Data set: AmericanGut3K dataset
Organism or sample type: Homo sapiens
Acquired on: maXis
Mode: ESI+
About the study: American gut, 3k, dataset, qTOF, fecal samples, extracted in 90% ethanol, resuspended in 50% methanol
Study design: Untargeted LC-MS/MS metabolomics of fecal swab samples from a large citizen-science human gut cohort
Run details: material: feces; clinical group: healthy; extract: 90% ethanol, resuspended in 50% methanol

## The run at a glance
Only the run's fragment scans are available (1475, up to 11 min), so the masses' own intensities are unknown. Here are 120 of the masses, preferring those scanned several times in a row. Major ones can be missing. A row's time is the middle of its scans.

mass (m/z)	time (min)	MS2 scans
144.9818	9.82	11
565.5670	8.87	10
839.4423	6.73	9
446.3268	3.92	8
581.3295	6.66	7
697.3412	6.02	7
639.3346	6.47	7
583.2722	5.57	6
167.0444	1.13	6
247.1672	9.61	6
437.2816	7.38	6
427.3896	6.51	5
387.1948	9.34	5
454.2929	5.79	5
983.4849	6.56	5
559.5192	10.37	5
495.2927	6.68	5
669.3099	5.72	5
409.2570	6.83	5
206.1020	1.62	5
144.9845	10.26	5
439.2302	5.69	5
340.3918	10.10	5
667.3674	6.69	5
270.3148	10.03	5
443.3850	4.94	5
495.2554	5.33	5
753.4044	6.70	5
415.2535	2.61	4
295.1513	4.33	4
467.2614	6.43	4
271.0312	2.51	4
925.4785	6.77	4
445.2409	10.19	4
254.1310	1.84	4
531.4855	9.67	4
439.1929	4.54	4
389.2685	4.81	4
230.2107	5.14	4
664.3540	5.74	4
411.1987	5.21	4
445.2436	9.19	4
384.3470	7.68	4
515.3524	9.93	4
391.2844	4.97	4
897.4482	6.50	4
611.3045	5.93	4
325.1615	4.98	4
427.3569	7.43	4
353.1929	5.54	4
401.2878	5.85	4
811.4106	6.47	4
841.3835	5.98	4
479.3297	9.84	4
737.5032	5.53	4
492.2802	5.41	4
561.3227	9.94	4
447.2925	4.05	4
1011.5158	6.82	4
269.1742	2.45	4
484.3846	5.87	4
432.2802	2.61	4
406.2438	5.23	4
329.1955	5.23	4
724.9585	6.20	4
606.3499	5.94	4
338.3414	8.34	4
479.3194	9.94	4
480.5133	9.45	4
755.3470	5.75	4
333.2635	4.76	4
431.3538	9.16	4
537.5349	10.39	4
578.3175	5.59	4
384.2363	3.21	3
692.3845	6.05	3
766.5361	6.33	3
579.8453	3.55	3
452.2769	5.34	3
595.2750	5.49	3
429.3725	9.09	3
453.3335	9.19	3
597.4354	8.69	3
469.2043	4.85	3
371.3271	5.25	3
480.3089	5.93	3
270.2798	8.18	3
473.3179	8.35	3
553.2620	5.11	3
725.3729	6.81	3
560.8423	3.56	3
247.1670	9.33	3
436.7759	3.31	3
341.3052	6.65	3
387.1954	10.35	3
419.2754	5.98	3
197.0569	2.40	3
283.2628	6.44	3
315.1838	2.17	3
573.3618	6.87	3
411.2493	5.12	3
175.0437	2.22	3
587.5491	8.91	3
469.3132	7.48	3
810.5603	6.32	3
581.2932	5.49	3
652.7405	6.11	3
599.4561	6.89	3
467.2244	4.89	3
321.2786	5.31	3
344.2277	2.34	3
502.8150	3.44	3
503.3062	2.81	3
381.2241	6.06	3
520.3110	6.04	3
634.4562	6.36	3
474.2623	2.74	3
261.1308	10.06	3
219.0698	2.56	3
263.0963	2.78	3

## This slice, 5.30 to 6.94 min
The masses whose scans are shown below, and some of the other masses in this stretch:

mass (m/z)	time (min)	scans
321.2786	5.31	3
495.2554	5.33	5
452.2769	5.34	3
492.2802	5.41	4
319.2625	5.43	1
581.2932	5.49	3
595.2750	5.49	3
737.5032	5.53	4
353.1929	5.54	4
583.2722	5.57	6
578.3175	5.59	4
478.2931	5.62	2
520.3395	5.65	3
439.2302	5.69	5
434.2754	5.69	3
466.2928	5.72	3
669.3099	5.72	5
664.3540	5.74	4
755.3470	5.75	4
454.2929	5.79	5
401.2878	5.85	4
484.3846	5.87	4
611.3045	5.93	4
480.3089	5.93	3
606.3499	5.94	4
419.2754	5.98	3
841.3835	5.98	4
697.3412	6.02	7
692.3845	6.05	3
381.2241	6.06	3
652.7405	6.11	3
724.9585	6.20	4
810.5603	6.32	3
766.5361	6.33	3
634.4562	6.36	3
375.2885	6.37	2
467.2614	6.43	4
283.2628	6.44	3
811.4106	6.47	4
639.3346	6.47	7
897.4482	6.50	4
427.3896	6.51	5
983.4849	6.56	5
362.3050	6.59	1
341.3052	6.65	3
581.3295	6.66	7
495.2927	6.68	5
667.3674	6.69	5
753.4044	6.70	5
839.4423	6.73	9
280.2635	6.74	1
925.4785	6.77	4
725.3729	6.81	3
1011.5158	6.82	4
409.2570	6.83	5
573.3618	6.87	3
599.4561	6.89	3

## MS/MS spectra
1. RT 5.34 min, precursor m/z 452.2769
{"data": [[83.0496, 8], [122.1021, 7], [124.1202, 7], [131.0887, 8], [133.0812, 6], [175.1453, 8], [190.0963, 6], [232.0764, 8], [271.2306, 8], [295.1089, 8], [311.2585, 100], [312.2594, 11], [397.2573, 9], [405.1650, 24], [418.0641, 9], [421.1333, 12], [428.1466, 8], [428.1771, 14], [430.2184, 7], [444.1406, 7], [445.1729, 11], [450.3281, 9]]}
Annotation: LPE 16:1, C21H42NO7P, [M+H]+; lysophosphatidylethanolamine by its class-specific fragments. The chain is known only by its carbons and double bonds.
Peak formulas, by exact mass: m/z 311.2585 C19H35O3+; m/z 83.0496 C5H7O+

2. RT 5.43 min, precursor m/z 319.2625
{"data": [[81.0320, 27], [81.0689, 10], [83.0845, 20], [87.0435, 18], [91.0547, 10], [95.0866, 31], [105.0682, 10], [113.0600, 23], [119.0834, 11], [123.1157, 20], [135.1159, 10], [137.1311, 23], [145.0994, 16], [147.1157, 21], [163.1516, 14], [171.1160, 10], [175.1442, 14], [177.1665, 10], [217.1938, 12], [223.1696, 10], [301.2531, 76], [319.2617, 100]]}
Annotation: The ion is C21H35O2+.
Peak formulas, by exact mass: m/z 319.2617 C21H35O2+ precursor; m/z 301.2531 C21H33O+ (H2O lost); m/z 223.1696 C14H23O2+ (C7H12 lost); m/z 217.1938 C16H25+; m/z 171.1160 C13H15+; m/z 147.1157 C11H15+; m/z 137.1311 C10H17+; m/z 135.1159 C10H15+; m/z 123.1157 C9H15+; m/z 113.0600 C6H9O2+; m/z 91.0547 C7H7+; m/z 87.0435 C4H7O2+; m/z 83.0845 C6H11+; m/z 81.0689 C6H9+

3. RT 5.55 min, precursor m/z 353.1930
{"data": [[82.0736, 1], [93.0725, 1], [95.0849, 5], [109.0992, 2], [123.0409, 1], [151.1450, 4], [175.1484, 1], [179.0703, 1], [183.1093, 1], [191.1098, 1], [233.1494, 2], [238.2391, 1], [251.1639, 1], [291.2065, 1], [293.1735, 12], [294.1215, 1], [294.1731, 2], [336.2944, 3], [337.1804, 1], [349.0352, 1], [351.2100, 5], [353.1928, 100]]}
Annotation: The ion is C17H30NaO6+.
Peak formulas, by exact mass: m/z 353.1928 C17H30NaO6+ precursor; m/z 251.1639 C15H23O3+; m/z 233.1494 C13H22NaO2+; m/z 179.0703 C10H11O3+; m/z 175.1484 C13H19+; m/z 123.0409 C5H8NaO2+; m/z 95.0849 C7H11+

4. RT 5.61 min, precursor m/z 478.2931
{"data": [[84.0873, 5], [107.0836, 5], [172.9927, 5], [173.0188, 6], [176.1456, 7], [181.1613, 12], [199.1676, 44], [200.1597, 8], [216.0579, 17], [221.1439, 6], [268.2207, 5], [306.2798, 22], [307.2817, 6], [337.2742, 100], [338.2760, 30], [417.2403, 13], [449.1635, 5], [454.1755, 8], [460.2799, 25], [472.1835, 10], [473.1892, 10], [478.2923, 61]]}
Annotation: [M+H]+ of LPE 18:2, C23H44NO7P (rule-based lipid annotation).
Peak formulas, by exact mass: m/z 478.2923 C23H45NO7P+ precursor; m/z 460.2799 C23H43NO6P+ (H2O lost); m/z 417.2403 C21H38O6P+ (C2H7NO lost); m/z 337.2742 C21H37O3+; m/z 306.2798 C20H36NO+; m/z 199.1676 C12H23O2+

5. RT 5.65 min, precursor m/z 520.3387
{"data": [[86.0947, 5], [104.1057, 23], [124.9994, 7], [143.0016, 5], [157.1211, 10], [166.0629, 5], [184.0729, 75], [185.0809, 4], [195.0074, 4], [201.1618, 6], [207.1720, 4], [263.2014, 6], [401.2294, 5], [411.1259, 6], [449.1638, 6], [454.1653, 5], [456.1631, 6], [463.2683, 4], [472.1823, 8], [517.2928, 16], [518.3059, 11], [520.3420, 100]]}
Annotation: Lipid: LPC 18:2 (C26H50NO7P, [M+H]+). The chain is known only by its carbons and double bonds.
Peak formulas, by exact mass: m/z 520.3420 C26H51NO7P+ precursor; m/z 263.2014 C17H27O2+; m/z 185.0809 C9H13O4+; m/z 184.0729 C5H15NO4P+; m/z 166.0629 C5H13NO3P+; m/z 157.1211 C9H17O2+; m/z 124.9994 C2H6O4P+

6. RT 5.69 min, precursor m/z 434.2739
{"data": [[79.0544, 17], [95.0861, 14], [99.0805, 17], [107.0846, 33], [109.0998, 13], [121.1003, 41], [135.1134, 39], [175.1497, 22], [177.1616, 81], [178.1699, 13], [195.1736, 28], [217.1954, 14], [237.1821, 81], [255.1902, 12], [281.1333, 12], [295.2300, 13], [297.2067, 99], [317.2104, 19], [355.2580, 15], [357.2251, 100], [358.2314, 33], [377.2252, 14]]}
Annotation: Likely formula C21H36O8 ([M+NH4]+, ion C21H40NO8+). Class: Carboxylic acids and derivatives.
Possible structures for C21H36O8 [M+NH4]+ (probability): 0.07 [7-acetyloxy-4,4-bis(3-acetyloxypropyl)heptyl] acetate, CC(=O)OCCCC(CCCOC(C)=O)(CCCOC(C)=O)CCCOC(C)=O; 0.05 [(2S,3S,4R)-2,3,4-triacetyloxytridecyl] acetate, CCCCCCCCCC(OC(C)=O)C(OC(C)=O)C(COC(C)=O)OC(C)=O; 0.88 none of these
Peak formulas, by exact mass: m/z 357.2251 C19H33O6+ (C2H7NO2 lost); m/z 317.2104 C20H29O3+; m/z 297.2067 C17H29O4+; m/z 217.1954 C16H25+; m/z 195.1736 C13H23O+; m/z 121.1003 C9H13+; m/z 107.0846 C8H11+; m/z 99.0805 C6H11O+; m/z 95.0861 C7H11+; m/z 79.0544 C6H7+

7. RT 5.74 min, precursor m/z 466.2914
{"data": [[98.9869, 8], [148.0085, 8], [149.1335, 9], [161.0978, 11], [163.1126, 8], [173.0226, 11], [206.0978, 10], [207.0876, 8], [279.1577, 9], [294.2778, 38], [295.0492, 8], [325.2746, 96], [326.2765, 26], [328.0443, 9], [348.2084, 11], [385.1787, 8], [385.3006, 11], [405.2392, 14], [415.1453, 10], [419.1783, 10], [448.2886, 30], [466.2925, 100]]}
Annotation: lysophosphatidylethanolamine; LPE 17:1; C22H44NO7P; [M+H]+.
Peak formulas, by exact mass: m/z 466.2925 C22H45NO7P+ precursor; m/z 405.2392 C20H38O6P+ (C2H7NO lost); m/z 325.2746 C20H37O3+; m/z 294.2778 C19H36NO+

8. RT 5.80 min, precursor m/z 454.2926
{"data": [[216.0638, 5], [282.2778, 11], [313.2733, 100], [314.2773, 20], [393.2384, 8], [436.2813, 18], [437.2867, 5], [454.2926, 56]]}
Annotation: Fragments are those of a lysophosphatidylethanolamine. Mass fits LPE 16:0, C21H44NO7P, as [M+H]+.
Peak formulas, by exact mass: m/z 454.2926 C21H45NO7P+ precursor; m/z 436.2813 C21H43NO6P+ (H2O lost); m/z 393.2384 C19H38O6P+ (C2H7NO lost); m/z 313.2733 C19H37O3+; m/z 282.2778 C18H36NO+

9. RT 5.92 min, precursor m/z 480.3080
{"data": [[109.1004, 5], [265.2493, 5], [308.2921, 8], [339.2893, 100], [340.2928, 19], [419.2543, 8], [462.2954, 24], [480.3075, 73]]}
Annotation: Fragments are those of a lysophosphatidylethanolamine. Mass fits LPE 18:1, C23H46NO7P, as [M+H]+.
Peak formulas, by exact mass: m/z 480.3075 C23H47NO7P+ precursor; m/z 462.2954 C23H45NO6P+ (H2O lost); m/z 419.2543 C21H40O6P+ (C2H7NO lost); m/z 339.2893 C21H39O3+; m/z 109.1004 C8H13+

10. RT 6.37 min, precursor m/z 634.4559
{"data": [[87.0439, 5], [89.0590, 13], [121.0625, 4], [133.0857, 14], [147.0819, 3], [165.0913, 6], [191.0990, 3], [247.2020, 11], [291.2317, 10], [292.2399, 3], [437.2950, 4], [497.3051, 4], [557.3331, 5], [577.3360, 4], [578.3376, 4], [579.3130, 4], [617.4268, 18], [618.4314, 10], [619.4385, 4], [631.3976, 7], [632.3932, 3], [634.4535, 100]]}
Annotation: The ion is C33H64NO10+.
Peak formulas, by exact mass: m/z 634.4535 C33H64NO10+ precursor; m/z 617.4268 C33H61O10+ (NH3 lost); m/z 292.2399 C19H32O2+•; m/z 291.2317 C19H31O2+; m/z 165.0913 C10H13O2+; m/z 133.0857 C6H13O3+; m/z 89.0590 C4H9O2+; m/z 87.0439 C4H7O2+

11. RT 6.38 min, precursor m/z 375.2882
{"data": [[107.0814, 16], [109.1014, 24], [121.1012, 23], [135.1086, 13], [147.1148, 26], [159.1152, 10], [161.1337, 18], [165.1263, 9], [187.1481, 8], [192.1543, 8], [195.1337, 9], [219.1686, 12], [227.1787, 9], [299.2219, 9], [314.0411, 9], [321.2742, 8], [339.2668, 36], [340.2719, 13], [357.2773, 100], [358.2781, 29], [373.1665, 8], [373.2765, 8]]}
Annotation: The ion is C24H39O3+. Class: Steroids and steroid derivatives.
Peak formulas, by exact mass: m/z 357.2773 C24H37O2+ (H2O lost); m/z 339.2668 C24H35O+ (2 H2O lost); m/z 227.1787 C17H23+; m/z 187.1481 C14H19+; m/z 165.1263 C11H17O+; m/z 121.1012 C9H13+; m/z 109.1014 C8H13+

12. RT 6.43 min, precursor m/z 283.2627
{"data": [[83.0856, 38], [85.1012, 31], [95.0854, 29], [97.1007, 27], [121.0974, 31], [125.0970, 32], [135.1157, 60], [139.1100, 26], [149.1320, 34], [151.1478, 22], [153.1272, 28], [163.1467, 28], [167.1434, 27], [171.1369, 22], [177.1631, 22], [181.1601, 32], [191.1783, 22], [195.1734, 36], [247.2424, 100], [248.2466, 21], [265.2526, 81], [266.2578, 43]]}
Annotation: The ion is C18H35O2+.
Peak formulas, by exact mass: m/z 265.2526 C18H33O+ (H2O lost); m/z 247.2424 C18H31+ (2 H2O lost); m/z 195.1734 C13H23O+ (C5H12O lost); m/z 171.1369 C10H19O2+; m/z 167.1434 C11H19O+; m/z 153.1272 C10H17O+; m/z 151.1478 C11H19+; m/z 149.1320 C11H17+; m/z 135.1157 C10H15+; m/z 97.1007 C7H13+; m/z 95.0854 C7H11+; m/z 85.1012 C6H13+; m/z 83.0856 C6H11+

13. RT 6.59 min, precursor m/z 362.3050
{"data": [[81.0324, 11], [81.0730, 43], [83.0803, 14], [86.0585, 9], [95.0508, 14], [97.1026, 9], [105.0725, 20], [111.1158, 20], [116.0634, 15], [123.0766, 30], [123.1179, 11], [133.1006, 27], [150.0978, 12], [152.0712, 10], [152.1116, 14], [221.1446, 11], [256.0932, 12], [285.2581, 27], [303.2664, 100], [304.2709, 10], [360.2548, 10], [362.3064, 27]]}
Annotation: The ion is C23H40NO2+.

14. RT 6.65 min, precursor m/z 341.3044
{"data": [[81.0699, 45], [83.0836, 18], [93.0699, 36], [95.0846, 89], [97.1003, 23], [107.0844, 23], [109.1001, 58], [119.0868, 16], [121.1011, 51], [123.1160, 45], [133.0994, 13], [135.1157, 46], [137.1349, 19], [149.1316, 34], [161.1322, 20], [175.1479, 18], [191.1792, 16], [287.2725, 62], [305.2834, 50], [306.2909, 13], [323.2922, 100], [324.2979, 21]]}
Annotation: Likely formula C21H40O3 ([M+H]+, ion C21H41O3+).
Possible structures for C21H40O3 [M+H]+ (probability): 0.27 henicosa-12,15-diene-1,2,4-triol, CCCCCC=CCC=CCCCCCCCC(O)CC(O)CO; 0.05 henicosa-12,15-diene-1,2,3-triol, CCCCCC=CCC=CCCCCCCCCC(O)C(O)CO; 0.68 none of these
Peak formulas, by exact mass: m/z 323.2922 C21H39O2+ (H2O lost); m/z 305.2834 C21H37O+ (2 H2O lost); m/z 287.2725 C21H35+ (3 H2O lost); m/z 175.1479 C13H19+; m/z 161.1322 C12H17+; m/z 149.1316 C11H17+; m/z 135.1157 C10H15+; m/z 123.1160 C9H15+; m/z 121.1011 C9H13+; m/z 109.1001 C8H13+; m/z 107.0844 C8H11+; m/z 97.1003 C7H13+; m/z 95.0846 C7H11+; m/z 93.0699 C7H9+; m/z 81.0699 C6H9+

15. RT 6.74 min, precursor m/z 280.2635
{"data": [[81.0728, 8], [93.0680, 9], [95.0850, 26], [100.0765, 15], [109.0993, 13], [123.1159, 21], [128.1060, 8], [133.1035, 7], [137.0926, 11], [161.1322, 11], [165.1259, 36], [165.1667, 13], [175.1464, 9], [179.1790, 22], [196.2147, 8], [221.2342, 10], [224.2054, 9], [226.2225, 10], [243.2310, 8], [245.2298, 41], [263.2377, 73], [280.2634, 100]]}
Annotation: A weak lead: FA 18:2 amide, C18H33NO, [M+H]+.

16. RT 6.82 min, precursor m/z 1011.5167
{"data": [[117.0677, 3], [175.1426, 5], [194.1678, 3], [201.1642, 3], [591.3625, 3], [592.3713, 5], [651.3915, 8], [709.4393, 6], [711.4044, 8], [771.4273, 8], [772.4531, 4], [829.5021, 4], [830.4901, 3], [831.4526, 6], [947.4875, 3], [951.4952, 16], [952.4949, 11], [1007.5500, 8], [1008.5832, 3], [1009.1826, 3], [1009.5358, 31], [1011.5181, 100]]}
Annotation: Tentative composition C49H80NaO20+. A better scan would help confirm this.
Peak formulas, by exact mass: m/z 1011.5181 C49H80NaO20+ precursor; m/z 947.4875 C46H75O20+ (C3H5Na lost); m/z 829.5021 C45H74NaO12+; m/z 772.4531 C38H69NaO14+•; m/z 771.4273 C41H64NaO12+; m/z 711.4044 C39H60NaO10+; m/z 709.4393 C35H65O14+; m/z 592.3713 C35H53NaO6+•; m/z 591.3625 C35H52NaO6+; m/z 201.1642 C15H21+

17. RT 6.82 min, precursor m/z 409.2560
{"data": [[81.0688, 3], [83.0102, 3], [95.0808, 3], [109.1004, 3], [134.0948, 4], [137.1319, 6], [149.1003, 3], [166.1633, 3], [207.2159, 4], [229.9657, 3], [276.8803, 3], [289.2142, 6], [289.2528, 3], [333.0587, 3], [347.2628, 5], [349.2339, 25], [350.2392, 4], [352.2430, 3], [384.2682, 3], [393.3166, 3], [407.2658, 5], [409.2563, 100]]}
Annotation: Tentative composition C21H38NaO6+.
Peak formulas, by exact mass: m/z 409.2563 C21H38NaO6+ precursor; m/z 349.2339 C19H34NaO4+ (C2H4O2 lost); m/z 289.2528 C20H33O+; m/z 137.1319 C10H17+; m/z 109.1004 C8H13+; m/z 83.0102 C2H4NaO2+; m/z 81.0688 C6H9+

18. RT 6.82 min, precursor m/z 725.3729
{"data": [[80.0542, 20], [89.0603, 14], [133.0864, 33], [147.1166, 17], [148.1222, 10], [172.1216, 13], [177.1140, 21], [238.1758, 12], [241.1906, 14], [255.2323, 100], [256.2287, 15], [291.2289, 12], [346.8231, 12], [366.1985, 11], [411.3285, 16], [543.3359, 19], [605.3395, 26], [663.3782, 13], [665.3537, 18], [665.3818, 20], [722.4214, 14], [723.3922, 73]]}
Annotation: Tentative composition C35H58NaO14+. A better scan would help confirm this.
Peak formulas, by exact mass: m/z 543.3359 C25H51O12+; m/z 291.2289 C17H32NaO2+; m/z 255.2323 C16H31O2+; m/z 147.1166 C11H15+; m/z 133.0864 C6H13O3+; m/z 89.0603 C4H9O2+

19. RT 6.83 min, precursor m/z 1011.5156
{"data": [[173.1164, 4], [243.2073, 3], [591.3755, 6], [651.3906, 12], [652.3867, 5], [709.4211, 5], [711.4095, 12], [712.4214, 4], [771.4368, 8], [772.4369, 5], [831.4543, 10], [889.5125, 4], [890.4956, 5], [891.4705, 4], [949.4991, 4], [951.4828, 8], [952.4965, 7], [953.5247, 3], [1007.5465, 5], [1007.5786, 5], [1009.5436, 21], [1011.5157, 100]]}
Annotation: Tentative composition C49H80NaO20+. A better scan would help confirm this.
Peak formulas, by exact mass: m/z 1011.5157 C49H80NaO20+ precursor; m/z 709.4211 C31H65O17+; m/z 591.3755 C30H55O11+; m/z 173.1164 C9H17O3+

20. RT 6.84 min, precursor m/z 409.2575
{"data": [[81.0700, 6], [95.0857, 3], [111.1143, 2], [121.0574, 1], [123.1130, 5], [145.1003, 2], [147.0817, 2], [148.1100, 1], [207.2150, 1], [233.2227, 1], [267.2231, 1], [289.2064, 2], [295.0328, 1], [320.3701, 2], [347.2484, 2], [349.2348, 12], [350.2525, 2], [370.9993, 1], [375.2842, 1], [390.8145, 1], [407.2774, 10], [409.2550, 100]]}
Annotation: Tentative composition C21H38NaO6+. A better scan would help confirm this.

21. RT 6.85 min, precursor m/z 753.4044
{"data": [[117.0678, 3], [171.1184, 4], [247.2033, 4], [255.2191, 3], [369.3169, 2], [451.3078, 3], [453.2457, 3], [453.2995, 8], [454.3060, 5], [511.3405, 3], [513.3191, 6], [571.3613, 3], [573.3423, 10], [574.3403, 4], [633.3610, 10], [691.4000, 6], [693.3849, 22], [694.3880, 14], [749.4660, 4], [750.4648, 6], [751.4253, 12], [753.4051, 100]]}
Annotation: Precursor loses C2H4O2 to 693.3849, C6H12O6 to 573.3423.

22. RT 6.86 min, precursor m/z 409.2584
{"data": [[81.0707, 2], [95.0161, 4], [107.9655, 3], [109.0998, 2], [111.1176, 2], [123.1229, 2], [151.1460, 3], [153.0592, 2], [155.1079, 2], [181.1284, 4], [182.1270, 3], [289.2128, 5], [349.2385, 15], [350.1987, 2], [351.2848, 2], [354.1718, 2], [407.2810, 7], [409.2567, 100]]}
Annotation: Tentative composition C23H37O6+.

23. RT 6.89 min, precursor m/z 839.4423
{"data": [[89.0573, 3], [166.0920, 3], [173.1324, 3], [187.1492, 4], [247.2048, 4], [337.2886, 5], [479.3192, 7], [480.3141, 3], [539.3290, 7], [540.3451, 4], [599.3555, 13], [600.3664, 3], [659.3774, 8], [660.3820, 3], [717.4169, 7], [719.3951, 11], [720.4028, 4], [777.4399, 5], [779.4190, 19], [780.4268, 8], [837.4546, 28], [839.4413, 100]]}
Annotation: Tentative composition C41H68NaO16+. A better scan would help confirm this.
Peak formulas, by exact mass: m/z 839.4413 C41H68NaO16+ precursor; m/z 777.4399 C40H66NaO13+ (CH2O3 lost); m/z 659.3774 C35H56NaO10+; m/z 599.3555 C33H52NaO8+; m/z 479.3192 C24H47O9+; m/z 337.2886 C25H37+; m/z 247.2048 C17H27O+; m/z 173.1324 C13H17+

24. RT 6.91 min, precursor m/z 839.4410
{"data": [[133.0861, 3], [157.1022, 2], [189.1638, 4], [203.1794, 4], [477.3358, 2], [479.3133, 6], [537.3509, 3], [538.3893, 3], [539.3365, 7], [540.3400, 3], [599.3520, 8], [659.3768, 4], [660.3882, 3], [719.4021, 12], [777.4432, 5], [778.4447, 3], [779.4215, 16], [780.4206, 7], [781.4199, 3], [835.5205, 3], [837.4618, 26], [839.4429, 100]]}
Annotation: Tentative composition C41H68NaO16+. A better scan would help confirm this.
Peak formulas, by exact mass: m/z 839.4429 C41H68NaO16+ precursor; m/z 780.4206 C39H65NaO14+•; m/z 719.4021 C39H59O12+; m/z 659.3768 C35H56NaO10+; m/z 599.3520 C33H52NaO8+; m/z 539.3365 C31H48NaO6+; m/z 537.3509 C32H50NaO5+; m/z 479.3133 C29H44NaO4+; m/z 477.3358 C30H46NaO3+; m/z 203.1794 C15H23+; m/z 189.1638 C14H21+; m/z 133.0861 C6H13O3+

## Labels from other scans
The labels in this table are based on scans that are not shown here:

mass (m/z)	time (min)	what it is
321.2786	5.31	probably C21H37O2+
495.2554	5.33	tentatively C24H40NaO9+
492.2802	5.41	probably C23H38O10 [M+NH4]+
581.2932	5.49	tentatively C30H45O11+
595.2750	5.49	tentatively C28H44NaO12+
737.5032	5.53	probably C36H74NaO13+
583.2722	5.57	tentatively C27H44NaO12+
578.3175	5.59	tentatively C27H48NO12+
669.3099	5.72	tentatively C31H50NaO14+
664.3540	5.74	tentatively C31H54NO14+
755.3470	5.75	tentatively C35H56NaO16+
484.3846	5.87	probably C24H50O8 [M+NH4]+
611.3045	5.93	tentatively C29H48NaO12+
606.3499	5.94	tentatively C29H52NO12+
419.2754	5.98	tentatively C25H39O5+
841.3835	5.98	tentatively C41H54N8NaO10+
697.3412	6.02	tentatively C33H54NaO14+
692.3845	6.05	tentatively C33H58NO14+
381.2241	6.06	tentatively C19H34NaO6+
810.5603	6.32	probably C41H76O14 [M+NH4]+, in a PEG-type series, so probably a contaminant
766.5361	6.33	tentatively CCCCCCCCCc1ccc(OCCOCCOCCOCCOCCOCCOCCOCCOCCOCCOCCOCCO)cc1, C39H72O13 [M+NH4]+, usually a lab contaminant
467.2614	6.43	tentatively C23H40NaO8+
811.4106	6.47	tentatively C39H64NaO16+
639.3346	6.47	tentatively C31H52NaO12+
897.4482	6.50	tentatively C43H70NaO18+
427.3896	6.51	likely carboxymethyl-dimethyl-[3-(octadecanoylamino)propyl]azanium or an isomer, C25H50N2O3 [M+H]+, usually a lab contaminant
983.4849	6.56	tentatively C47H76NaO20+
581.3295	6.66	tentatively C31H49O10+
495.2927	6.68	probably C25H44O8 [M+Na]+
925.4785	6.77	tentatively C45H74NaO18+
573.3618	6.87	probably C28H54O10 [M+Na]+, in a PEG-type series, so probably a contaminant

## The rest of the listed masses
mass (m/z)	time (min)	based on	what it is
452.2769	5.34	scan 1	LPE 16:1, C21H42NO7P [M+H]+
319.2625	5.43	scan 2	C21H35O2+
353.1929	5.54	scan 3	C17H30NaO6+
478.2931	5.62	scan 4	LPE 18:2, C23H44NO7P [M+H]+
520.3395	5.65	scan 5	LPC 18:2, C26H50NO7P [M+H]+
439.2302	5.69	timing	probably [M+Na]+ of the molecule that gives 434.2754 (C21H36O8)
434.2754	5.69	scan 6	probably C21H36O8 [M+NH4]+
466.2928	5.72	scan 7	LPE 17:1, C22H44NO7P [M+H]+
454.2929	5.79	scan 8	LPE 16:0, C21H44NO7P [M+H]+
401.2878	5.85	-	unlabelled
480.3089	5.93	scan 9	LPE 18:1, C23H46NO7P [M+H]+
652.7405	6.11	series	probably an ethoxylated polymer, in a series 44.026 Da apart in neutral mass
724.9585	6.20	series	probably an ethoxylated polymer, in a series 44.026 Da apart in neutral mass
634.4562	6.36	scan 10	C33H64NO10+, in a PEG-type series, so probably a contaminant
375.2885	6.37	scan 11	C24H39O3+
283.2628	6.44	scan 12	C18H35O2+
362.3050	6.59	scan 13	probably C23H40NO2+
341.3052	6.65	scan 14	probably C21H40O3 [M+H]+
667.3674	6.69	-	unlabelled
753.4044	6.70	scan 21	unlabelled
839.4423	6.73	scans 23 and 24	tentatively C41H68NaO16+
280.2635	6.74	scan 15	tentatively FA 18:2 amide, C18H33NO [M+H]+
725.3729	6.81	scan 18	tentatively C35H58NaO14+
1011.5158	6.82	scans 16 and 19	tentatively C49H80NaO20+
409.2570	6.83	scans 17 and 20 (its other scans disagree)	tentatively C21H38NaO6+
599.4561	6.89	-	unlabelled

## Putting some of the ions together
- At 5.69 min, 2 masses probably come from one molecule, C21H36O8: 434.2754 [M+NH4]+ and 439.2302 [M+Na]+.